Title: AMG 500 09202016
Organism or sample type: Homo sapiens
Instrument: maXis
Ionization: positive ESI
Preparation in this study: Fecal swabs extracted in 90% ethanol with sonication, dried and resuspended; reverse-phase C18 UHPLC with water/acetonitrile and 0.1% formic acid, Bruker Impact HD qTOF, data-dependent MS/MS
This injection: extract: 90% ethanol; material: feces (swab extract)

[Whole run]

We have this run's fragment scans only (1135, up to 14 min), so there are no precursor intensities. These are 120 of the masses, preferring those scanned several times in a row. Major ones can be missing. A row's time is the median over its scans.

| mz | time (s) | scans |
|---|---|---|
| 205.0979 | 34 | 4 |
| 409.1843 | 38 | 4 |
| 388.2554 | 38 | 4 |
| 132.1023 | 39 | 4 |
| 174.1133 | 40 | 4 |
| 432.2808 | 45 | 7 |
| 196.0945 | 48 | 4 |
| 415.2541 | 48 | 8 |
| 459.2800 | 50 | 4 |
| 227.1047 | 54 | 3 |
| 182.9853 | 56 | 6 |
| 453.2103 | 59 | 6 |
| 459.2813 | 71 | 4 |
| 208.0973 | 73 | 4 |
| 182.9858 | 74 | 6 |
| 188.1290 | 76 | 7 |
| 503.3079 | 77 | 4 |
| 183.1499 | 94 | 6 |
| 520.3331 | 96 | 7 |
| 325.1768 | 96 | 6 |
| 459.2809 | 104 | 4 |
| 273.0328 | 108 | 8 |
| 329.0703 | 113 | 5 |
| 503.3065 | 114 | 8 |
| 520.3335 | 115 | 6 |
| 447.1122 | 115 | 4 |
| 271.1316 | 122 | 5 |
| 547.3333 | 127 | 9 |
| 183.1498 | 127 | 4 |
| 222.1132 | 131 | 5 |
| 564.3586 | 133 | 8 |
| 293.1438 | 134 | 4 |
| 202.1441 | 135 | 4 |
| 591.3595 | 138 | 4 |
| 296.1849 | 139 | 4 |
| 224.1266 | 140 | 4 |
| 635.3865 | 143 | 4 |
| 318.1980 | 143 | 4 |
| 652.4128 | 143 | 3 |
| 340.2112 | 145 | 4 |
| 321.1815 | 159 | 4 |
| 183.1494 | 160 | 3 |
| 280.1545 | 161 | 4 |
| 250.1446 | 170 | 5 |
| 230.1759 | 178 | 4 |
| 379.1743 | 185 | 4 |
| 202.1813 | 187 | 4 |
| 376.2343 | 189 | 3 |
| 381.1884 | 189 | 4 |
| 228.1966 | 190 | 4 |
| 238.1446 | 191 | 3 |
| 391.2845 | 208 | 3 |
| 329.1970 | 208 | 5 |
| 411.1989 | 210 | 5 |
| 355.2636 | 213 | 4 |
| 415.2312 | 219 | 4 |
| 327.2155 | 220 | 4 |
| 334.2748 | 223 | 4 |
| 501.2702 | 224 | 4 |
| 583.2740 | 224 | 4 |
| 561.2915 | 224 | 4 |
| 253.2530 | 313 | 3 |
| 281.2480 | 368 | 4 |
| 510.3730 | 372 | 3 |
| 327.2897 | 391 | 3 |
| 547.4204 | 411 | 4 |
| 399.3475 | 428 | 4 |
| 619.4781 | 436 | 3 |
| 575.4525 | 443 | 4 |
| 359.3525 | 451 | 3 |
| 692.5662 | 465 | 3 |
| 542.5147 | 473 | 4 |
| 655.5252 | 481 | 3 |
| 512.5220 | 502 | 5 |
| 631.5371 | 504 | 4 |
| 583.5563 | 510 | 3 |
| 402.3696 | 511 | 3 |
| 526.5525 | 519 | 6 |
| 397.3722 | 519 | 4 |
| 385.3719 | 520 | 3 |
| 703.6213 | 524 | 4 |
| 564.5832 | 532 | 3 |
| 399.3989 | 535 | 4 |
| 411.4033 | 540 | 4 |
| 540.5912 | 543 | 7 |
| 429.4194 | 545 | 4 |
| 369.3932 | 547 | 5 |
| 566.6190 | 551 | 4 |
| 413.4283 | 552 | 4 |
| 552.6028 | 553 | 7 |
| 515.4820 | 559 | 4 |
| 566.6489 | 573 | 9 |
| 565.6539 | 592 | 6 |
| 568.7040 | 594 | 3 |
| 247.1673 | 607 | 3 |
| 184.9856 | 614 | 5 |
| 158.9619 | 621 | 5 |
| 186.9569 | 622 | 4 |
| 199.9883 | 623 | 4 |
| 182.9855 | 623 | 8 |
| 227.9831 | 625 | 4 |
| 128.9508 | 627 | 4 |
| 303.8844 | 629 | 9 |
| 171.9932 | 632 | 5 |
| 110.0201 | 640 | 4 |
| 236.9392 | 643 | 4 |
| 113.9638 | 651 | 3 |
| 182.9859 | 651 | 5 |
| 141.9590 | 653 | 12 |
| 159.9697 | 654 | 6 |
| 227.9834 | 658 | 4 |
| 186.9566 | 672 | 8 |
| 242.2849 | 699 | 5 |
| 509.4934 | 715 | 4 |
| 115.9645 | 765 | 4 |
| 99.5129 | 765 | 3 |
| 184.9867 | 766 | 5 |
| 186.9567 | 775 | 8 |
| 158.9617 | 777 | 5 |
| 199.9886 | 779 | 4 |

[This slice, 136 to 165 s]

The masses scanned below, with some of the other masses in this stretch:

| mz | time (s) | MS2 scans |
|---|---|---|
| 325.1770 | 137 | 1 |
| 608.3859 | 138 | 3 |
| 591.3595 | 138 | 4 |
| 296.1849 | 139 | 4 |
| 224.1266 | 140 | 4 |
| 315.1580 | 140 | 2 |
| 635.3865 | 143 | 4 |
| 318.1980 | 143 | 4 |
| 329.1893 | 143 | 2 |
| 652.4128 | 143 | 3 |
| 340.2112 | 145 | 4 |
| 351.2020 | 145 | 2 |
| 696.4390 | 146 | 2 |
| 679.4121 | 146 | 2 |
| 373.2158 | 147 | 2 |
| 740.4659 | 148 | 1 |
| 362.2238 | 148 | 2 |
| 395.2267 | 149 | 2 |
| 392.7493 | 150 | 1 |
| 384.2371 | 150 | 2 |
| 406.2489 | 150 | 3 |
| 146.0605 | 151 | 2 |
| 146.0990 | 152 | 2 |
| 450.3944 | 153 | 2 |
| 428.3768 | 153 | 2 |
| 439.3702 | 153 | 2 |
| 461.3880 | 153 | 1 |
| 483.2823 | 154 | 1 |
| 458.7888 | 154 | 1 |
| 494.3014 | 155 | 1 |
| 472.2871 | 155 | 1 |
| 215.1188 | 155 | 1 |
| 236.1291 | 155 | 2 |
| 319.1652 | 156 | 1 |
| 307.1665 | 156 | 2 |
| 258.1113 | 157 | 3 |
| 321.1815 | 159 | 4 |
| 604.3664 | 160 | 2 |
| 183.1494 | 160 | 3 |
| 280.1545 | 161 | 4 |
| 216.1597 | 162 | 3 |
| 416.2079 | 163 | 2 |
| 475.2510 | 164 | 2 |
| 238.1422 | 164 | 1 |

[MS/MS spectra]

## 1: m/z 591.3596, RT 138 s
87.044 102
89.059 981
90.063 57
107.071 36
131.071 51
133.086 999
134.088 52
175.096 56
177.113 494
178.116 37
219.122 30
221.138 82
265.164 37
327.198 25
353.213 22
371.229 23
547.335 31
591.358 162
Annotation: HO-PEG13-OH, C26H54O14, [M+H]+, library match (level 2). SMILES OCCOCCOCCOCCOCCOCCOCCOCCOCCOCCOCCOCCOCCO.
Peaks: 591.358 C26H55O14+ precursor; 265.164 C12H25O6+ from *CCOCCOCCOCCOCCOCCO; 221.138 C10H21O5+ from *CCOCCOCCOCCOCCO; 175.096 C8H15O4+; 133.086 C6H13O3+ from *CCOCCOCCO; 131.071 C6H11O3+; 89.059 C4H9O2+ from *CCOCCO; 87.044 C4H7O2+

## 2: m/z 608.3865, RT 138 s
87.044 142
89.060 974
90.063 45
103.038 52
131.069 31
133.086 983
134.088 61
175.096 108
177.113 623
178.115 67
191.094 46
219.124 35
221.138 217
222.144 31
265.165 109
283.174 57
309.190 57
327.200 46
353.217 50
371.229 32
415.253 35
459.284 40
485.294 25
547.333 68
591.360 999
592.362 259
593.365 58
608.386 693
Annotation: Elutes with scan 1, and the two masses fit one molecule, C26H54O14, as [M+H]+ there and [M+NH4]+ here. [M+NH4]+ of C26H54O14, probably HO-PEG13-OH, OCCOCCOCCOCCOCCOCCOCCOCCOCCOCCOCCOCCOCCO. (p = 0.86). Likely class: Organooxygen compounds.
Chance of each structure for C26H54O14 [M+NH4]+: HO-PEG13-OH, OCCOCCOCCOCCOCCOCCOCCOCCOCCOCCOCCOCCOCCO (0.86); other (0.14)
Peaks: 608.386 C26H58NO14+ precursor; 591.360 C26H55O14+ (loss of NH3); 547.333 C24H51O13+ from *OCCOCCOCCOCCOCCOCCOCCOCCOCCOCCOCCOCCO; 327.200 C14H31O8+ from *OCCOCCOCCOCCOCCOCCOCCO; 309.190 C14H29O7+ from *CCOCCOCCOCCOCCOCCOCCO; 283.174 C12H27O7+ from *OCCOCCOCCOCCOCCOCCO; 265.165 C12H25O6+ from *CCOCCOCCOCCOCCOCCO; 221.138 C10H21O5+ from *CCOCCOCCOCCOCCO; 175.096 C8H15O4+; 133.086 C6H13O3+ from *CCOCCOCCO; 103.038 C4H7O3+; 89.060 C4H9O2+ from *CCOCCO; 87.044 C4H7O2+

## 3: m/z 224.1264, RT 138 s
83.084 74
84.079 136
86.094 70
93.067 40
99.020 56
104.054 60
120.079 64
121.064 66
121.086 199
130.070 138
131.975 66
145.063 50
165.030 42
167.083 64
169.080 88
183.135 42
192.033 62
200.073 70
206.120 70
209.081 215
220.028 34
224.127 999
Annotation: Ion formula C10H19NNaO3+; adduct and structure open. This ion alone may not settle the call.

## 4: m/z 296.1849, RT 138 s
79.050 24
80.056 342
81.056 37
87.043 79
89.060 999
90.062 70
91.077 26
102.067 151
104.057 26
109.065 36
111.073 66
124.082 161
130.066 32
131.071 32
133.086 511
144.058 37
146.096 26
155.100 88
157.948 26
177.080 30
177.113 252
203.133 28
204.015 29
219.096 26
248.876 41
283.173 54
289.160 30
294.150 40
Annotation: Low-mass fragments fit 133.086 C6H13O3+, 89.060 C4H9O2+, 87.043 C4H7O2+. Often a marker: 133.086 (polyethylene glycol unit), 89.060 (polyethylene glycol unit); isomers are possible. No confident formula. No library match.

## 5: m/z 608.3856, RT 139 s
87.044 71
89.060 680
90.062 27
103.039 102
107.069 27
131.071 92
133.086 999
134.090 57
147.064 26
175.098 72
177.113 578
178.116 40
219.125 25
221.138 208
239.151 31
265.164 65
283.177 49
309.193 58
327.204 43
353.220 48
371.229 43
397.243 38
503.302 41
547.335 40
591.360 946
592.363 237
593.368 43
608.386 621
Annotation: Elutes with scan 1, and the two masses fit one molecule, C26H54O14, as [M+H]+ there and [M+NH4]+ here. Level 3: C26H54O14 | [M+NH4]+ | HO-PEG13-OH or isomer | OCCOCCOCCOCCOCCOCCOCCOCCOCCOCCOCCOCCOCCO.
Peaks: 608.386 C26H58NO14+ precursor; 265.164 C12H25O6+; 221.138 C10H21O5+; 177.113 C8H17O4+; 133.086 C6H13O3+; 89.060 C4H9O2+; 87.044 C4H7O2+

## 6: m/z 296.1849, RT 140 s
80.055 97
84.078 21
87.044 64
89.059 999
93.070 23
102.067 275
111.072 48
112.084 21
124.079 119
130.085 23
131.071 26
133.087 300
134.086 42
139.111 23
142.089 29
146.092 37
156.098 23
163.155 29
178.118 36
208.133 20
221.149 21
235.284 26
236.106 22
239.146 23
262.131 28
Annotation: Low-mass fragments fit 89.059 C4H9O2+, 87.044 C4H7O2+. Often a marker: 89.059 (polyethylene glycol unit); isomers are possible. Ranked ion formulas (unconfirmed): C16H26NO4+ 0.58. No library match.

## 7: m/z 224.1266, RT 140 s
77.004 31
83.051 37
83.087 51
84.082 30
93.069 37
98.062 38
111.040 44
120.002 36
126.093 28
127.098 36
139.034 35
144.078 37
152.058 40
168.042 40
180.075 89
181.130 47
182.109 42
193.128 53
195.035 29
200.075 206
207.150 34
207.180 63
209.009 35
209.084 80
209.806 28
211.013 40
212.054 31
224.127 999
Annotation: Low-mass fragments fit 93.069 C7H9+, 84.082 C5H10N+. No confident formula. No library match.

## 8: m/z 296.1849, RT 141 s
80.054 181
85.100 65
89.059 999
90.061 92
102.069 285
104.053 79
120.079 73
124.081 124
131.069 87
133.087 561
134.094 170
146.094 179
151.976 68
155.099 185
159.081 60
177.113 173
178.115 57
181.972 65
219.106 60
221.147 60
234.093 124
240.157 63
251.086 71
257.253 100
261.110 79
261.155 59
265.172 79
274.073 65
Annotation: Low-mass fragments fit 89.059 C4H9O2+, 85.100 C6H13+. Often a marker: 89.059 (polyethylene glycol unit); isomers are possible. Ranked ion formulas (unconfirmed): C16H26NO4+ 0.41. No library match.

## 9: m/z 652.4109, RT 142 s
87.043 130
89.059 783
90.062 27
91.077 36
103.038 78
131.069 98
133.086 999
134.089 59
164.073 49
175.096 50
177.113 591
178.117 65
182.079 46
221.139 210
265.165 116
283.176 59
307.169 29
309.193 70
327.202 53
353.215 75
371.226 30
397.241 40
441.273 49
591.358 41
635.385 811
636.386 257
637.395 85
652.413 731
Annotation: Tentative: HO-PEG14-OH (C28H58O15, [M+NH4]+), OCCOCCOCCOCCOCCOCCOCCOCCOCCOCCOCCOCCOCCOCCO, or a close isomer.
Peaks: 652.413 C28H62NO15+ precursor; 353.215 C16H33O8+; 221.139 C10H21O5+; 177.113 C8H17O4+; 175.096 C8H15O4+; 133.086 C6H13O3+; 131.069 C6H11O3+; 89.059 C4H9O2+; 87.043 C4H7O2+

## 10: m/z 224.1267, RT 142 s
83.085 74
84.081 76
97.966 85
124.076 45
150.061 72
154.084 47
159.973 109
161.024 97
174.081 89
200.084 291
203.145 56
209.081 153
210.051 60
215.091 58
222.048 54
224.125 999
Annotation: Low-mass fragments fit 124.076 C7H10NO+, 84.081 C5H10N+, 83.085 C6H11+. Often a marker: 84.081 (lysine or pipecolate immonium); isomers are possible. No confident formula. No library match.

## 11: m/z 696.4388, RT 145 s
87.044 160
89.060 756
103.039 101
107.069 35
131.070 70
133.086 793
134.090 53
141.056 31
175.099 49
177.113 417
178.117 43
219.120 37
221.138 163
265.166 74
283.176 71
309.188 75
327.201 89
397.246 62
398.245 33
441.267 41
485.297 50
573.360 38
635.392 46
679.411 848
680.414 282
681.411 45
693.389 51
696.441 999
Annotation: [M+NH4]+ of C30H62O16, probably HO-PEG15-OH, OCCOCCOCCOCCOCCOCCOCCOCCOCCOCCOCCOCCOCCOCCOCCO. (p = 0.75). Likely class: Organooxygen compounds.
Chance of each structure for C30H62O16 [M+NH4]+: HO-PEG15-OH, OCCOCCOCCOCCOCCOCCOCCOCCOCCOCCOCCOCCOCCOCCOCCO (0.75); other (0.25)
Peaks: 696.441 C30H66NO16+ precursor; 679.411 C30H63O16+ (loss of NH3); 327.201 C14H31O8+ from *OCCOCCOCCOCCOCCOCCOCCO; 309.188 C14H29O7+ from *CCOCCOCCOCCOCCOCCOCCO; 283.176 C12H27O7+ from *OCCOCCOCCOCCOCCOCCO; 221.138 C10H21O5+ from *CCOCCOCCOCCOCCO; 177.113 C8H17O4+ from *CCOCCOCCOCCO; 133.086 C6H13O3+ from *CCOCCOCCO; 131.070 C6H11O3+; 103.039 C4H7O3+; 89.060 C4H9O2+ from *CCOCCO; 87.044 C4H7O2+

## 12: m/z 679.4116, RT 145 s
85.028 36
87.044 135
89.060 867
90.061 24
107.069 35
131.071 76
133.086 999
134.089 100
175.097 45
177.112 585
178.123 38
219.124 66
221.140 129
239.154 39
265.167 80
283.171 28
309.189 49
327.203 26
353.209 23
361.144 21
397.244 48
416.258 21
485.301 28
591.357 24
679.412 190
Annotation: Comes out with scan 11, and together they fit one molecule, C30H62O16, as [M+NH4]+ there and [M+H]+ here. So this ion is probably C30H63O16+.
Peaks: 679.412 C30H63O16+ precursor; 397.244 C18H37O9+; 309.189 C14H29O7+; 219.124 C10H19O5+; 177.112 C8H17O4+; 175.097 C8H15O4+; 133.086 C6H13O3+; 131.071 C6H11O3+; 89.060 C4H9O2+; 87.044 C4H7O2+

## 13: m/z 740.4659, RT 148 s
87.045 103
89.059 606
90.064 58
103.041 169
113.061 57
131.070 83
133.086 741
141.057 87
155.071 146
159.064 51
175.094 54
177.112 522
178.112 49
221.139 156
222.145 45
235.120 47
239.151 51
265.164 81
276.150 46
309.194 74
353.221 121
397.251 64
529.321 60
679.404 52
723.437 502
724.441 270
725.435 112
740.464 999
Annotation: Ion formula C32H70NO17+; adduct and structure open. (p = 0.99). Likely class: Organooxygen compounds.
Peaks: 740.464 C32H70NO17+ precursor; 723.437 C32H67O17+ (loss of NH3); 397.251 C29H33O+; 353.221 C19H31NO5+•; 309.194 C17H27NO4+•; 265.164 C12H25O6+; 221.139 C10H21O5+; 177.112 C8H17O4+; 159.064 C7H11O4+; 155.071 C8H11O3+; 133.086 C6H13O3+; 131.070 C6H11O3+; 113.061 C6H9O2+; 89.059 C4H9O2+; 87.045 C4H7O2+

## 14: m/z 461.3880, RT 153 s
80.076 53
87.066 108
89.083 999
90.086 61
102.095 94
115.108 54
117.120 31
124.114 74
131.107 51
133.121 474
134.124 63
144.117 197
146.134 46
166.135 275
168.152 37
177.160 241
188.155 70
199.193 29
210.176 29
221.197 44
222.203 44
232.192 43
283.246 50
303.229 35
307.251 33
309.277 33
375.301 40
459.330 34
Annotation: Low-mass fragments fit 133.121 C7H17O2+, 131.107 C7H15O2+. No confident formula. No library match.

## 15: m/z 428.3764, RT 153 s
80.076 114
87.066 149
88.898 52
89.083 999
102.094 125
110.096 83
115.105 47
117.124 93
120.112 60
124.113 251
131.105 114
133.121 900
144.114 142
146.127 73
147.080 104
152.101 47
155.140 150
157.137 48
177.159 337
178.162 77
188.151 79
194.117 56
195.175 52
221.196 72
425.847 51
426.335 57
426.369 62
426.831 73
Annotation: Low-mass fragments fit 133.121 C7H17O2+, 110.096 C7H12N+. No confident formula. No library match.

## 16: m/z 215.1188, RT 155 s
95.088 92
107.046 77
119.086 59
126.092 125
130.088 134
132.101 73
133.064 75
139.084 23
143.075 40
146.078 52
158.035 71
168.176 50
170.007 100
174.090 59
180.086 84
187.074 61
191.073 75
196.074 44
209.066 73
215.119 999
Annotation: Low-mass fragments fit 119.086 C9H11+. No confident formula. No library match.

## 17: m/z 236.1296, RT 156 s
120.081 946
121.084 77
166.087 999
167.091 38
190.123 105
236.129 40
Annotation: Likely formula C13H17NO3 ([M+H]+, ion C13H18NO3+). (p = 0.89). Likely class: Carboxylic acids and derivatives.
Chance of each structure for C13H17NO3 [M+H]+: 2-(2-methylpropanoylamino)-3-phenylpropanoic acid, CC(C)C(=O)NC(Cc1ccccc1)C(=O)O (0.11); Phe-C4:0, CCCC(=O)NC(Cc1ccccc1)C(=O)O (0.06); other (0.83)
Peaks: 236.129 C13H18NO3+ precursor; 190.123 C12H16NO+ (loss of CH2O2); 166.087 C9H12NO2+ (loss of C4H6O); 120.081 C8H10N+ (loss of C5H8O3)

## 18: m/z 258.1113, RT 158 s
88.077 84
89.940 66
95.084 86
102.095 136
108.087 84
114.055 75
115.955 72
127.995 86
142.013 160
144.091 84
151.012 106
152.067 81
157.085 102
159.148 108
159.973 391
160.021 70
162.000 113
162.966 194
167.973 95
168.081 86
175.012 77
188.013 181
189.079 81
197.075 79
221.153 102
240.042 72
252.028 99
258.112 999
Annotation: Elutes with scan 17, and together they fit one molecule, C13H17NO3, as [M+H]+ there and [M+Na]+ here. So this ion is probably C13H17NNaO3+.

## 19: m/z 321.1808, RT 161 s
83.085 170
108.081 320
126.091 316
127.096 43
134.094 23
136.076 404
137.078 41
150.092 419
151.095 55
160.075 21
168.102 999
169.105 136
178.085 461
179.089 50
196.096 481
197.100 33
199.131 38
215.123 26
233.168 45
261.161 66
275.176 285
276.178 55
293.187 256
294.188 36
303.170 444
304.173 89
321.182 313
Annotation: Likely formula C17H24N2O4 ([M+H]+, ion C17H25N2O4+). (p = 0.91).
Peaks: 321.182 C17H25N2O4+ precursor; 303.170 C17H23N2O3+ (loss of H2O); 293.187 C16H25N2O3+ (loss of CO); 275.176 C16H23N2O2+ (loss of CH2O2); 261.161 C15H21N2O2+ (loss of C2H4O2); 196.096 C10H14NO3+ (loss of C7H11NO); 178.085 C10H12NO2+ (loss of C7H13NO2); 168.102 C9H14NO2+ (loss of C8H11NO2); 150.092 C9H12NO+ (loss of C8H13NO3); 136.076 C8H10NO+ (loss of C9H15NO3); 126.091 C7H12NO+ (loss of C10H13NO3); 108.081 C7H10N+; 83.085 C6H11+

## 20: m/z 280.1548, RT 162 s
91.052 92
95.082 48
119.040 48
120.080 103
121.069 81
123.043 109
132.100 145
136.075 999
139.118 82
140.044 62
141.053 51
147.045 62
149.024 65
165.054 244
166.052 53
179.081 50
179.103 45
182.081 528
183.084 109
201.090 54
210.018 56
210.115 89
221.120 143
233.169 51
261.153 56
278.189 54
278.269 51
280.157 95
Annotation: Ion formula C15H22NO4+; adduct and structure open. (p = 1.00). Likely class: Carboxylic acids and derivatives.
Peaks: 280.157 C15H22NO4+ precursor; 201.090 C13H13O2+; 182.081 C9H12NO3+ (loss of C6H10O); 165.054 C9H9O3+ (loss of C6H13NO); 149.024 C8H5O3+ (loss of C7H17NO); 147.045 C9H7O2+ (loss of C6H15NO2); 136.075 C8H10NO+ (loss of C7H12O3); 123.043 C7H7O2+ (loss of C8H15NO2); 120.080 C8H10N+ (loss of C7H12O4)

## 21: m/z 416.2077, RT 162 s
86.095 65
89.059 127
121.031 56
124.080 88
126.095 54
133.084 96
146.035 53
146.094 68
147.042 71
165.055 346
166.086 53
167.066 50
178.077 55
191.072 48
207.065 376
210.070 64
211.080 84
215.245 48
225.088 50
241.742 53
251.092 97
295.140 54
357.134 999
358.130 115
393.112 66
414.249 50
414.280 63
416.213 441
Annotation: Mass differences fit C3H9N to 357.134. Low-mass fragments fit 89.059 C4H9O2+. No confident formula. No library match.

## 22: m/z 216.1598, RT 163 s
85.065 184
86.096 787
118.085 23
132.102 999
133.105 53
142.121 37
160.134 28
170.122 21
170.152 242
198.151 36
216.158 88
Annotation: Likely formula C11H21NO3 ([M+H]+, ion C11H22NO3+). (p = 0.99). Likely class: Carboxylic acids and derivatives.
Chance of each structure for C11H21NO3 [M+H]+: 4-methyl-2-(3-methylbutanoylamino)pentanoic acid, CC(C)CC(=O)NC(CC(C)C)C(=O)O (in silico) (0.05); 4-methyl-2-(2-methylbutanoylamino)pentanoic acid, CCC(C)C(=O)NC(CC(C)C)C(=O)O (0.05); other (0.90)
Peaks: 216.158 C11H22NO3+ precursor; 132.102 C6H14NO2+ (loss of C5H8O); 86.096 C5H12N+ (loss of C6H10O3); 85.065 C5H9O+ (loss of C6H13NO2)

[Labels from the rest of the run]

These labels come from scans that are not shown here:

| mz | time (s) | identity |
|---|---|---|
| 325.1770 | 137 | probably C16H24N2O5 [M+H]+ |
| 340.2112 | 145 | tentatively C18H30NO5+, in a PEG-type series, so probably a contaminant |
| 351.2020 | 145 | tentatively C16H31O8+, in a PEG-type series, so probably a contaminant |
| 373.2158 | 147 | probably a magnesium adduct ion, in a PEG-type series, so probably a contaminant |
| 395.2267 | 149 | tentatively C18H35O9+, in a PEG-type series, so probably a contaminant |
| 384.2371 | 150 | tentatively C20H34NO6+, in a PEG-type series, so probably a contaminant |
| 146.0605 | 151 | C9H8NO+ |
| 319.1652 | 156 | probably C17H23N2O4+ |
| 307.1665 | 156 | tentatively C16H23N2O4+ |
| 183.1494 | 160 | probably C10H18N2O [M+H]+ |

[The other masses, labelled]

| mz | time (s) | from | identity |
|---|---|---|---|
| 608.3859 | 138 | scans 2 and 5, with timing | probably [M+NH4]+ of the molecule that gives 591.3595 (putatively HO-PEG13-OH), usually a lab contaminant |
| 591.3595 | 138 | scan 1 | putatively HO-PEG13-OH, C26H54O14 [M+H]+, usually a lab contaminant |
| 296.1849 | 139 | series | probably an ethoxylated polymer, in a series with steps of C2H4O |
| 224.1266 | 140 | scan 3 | probably C10H19NNaO3+ |
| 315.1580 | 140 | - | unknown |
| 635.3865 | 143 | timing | probably [M+H]+ of the molecule that gives 652.4128 (tentatively HO-PEG14-OH or an isomer), usually a lab contaminant |
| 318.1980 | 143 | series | probably an ethoxylated polymer, in a series with steps of C2H4O |
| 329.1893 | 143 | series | probably an ethoxylated polymer, in a series with steps of C2H4O |
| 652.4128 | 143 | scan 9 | tentatively HO-PEG14-OH or an isomer, C28H58O15 [M+NH4]+, usually a lab contaminant |
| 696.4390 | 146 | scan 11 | likely HO-PEG15-OH, C30H62O16 [M+NH4]+, usually a lab contaminant |
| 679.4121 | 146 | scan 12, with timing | probably [M+H]+ of the molecule that gives 696.4390 (likely HO-PEG15-OH), usually a lab contaminant |
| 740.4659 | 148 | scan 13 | C32H70NO17+, in a PEG-type series, so probably a contaminant |
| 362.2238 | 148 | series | probably an ethoxylated polymer, in a series with steps of C2H4O |
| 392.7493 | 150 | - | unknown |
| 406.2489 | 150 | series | probably an ethoxylated polymer, in a series with steps of C2H4O |
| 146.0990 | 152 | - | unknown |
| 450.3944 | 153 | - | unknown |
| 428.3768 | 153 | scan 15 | unknown |
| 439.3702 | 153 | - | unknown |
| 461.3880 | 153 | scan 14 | unknown |
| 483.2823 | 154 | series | probably an ethoxylated polymer, in a series with steps of C2H4O |
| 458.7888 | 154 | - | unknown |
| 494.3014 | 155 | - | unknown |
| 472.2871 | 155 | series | probably an ethoxylated polymer, in a series with steps of C2H4O |
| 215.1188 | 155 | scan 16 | unknown |
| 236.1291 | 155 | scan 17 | probably C13H17NO3 [M+H]+ |
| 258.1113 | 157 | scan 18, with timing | probably [M+Na]+ of the molecule that gives 236.1291 (C13H17NO3) |
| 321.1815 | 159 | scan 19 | probably C17H24N2O4 [M+H]+ |
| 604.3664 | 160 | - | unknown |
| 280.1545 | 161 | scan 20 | C15H22NO4+ |
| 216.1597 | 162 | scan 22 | probably C11H21NO3 [M+H]+ |
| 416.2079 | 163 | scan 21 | unknown |
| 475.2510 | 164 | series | probably an ethoxylated polymer, in a series with steps of C2H4O |
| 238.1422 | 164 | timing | probably [M+Na]+ of the molecule that gives 216.1597 (C11H21NO3) |

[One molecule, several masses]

- At 138 s, 2 masses probably come from one molecule, putatively HO-PEG13-OH (C26H54O14), usually a lab contaminant: 591.3595 [M+H]+ and 608.3859 [M+NH4]+.
- At 143 s, 2 masses probably come from one molecule, tentatively HO-PEG14-OH or an isomer (C28H58O15), usually a lab contaminant: 652.4128 [M+NH4]+ and 635.3865 [M+H]+.
- At 146 s, 2 masses probably come from one molecule, likely HO-PEG15-OH (C30H62O16), usually a lab contaminant: 696.4390 [M+NH4]+ and 679.4121 [M+H]+.
- At 155 s, 2 masses probably come from one molecule, C13H17NO3: 236.1291 [M+H]+ and 258.1113 [M+Na]+.
- At 162 s, 2 masses probably come from one molecule, C11H21NO3: 216.1597 [M+H]+ and 238.1422 [M+Na]+.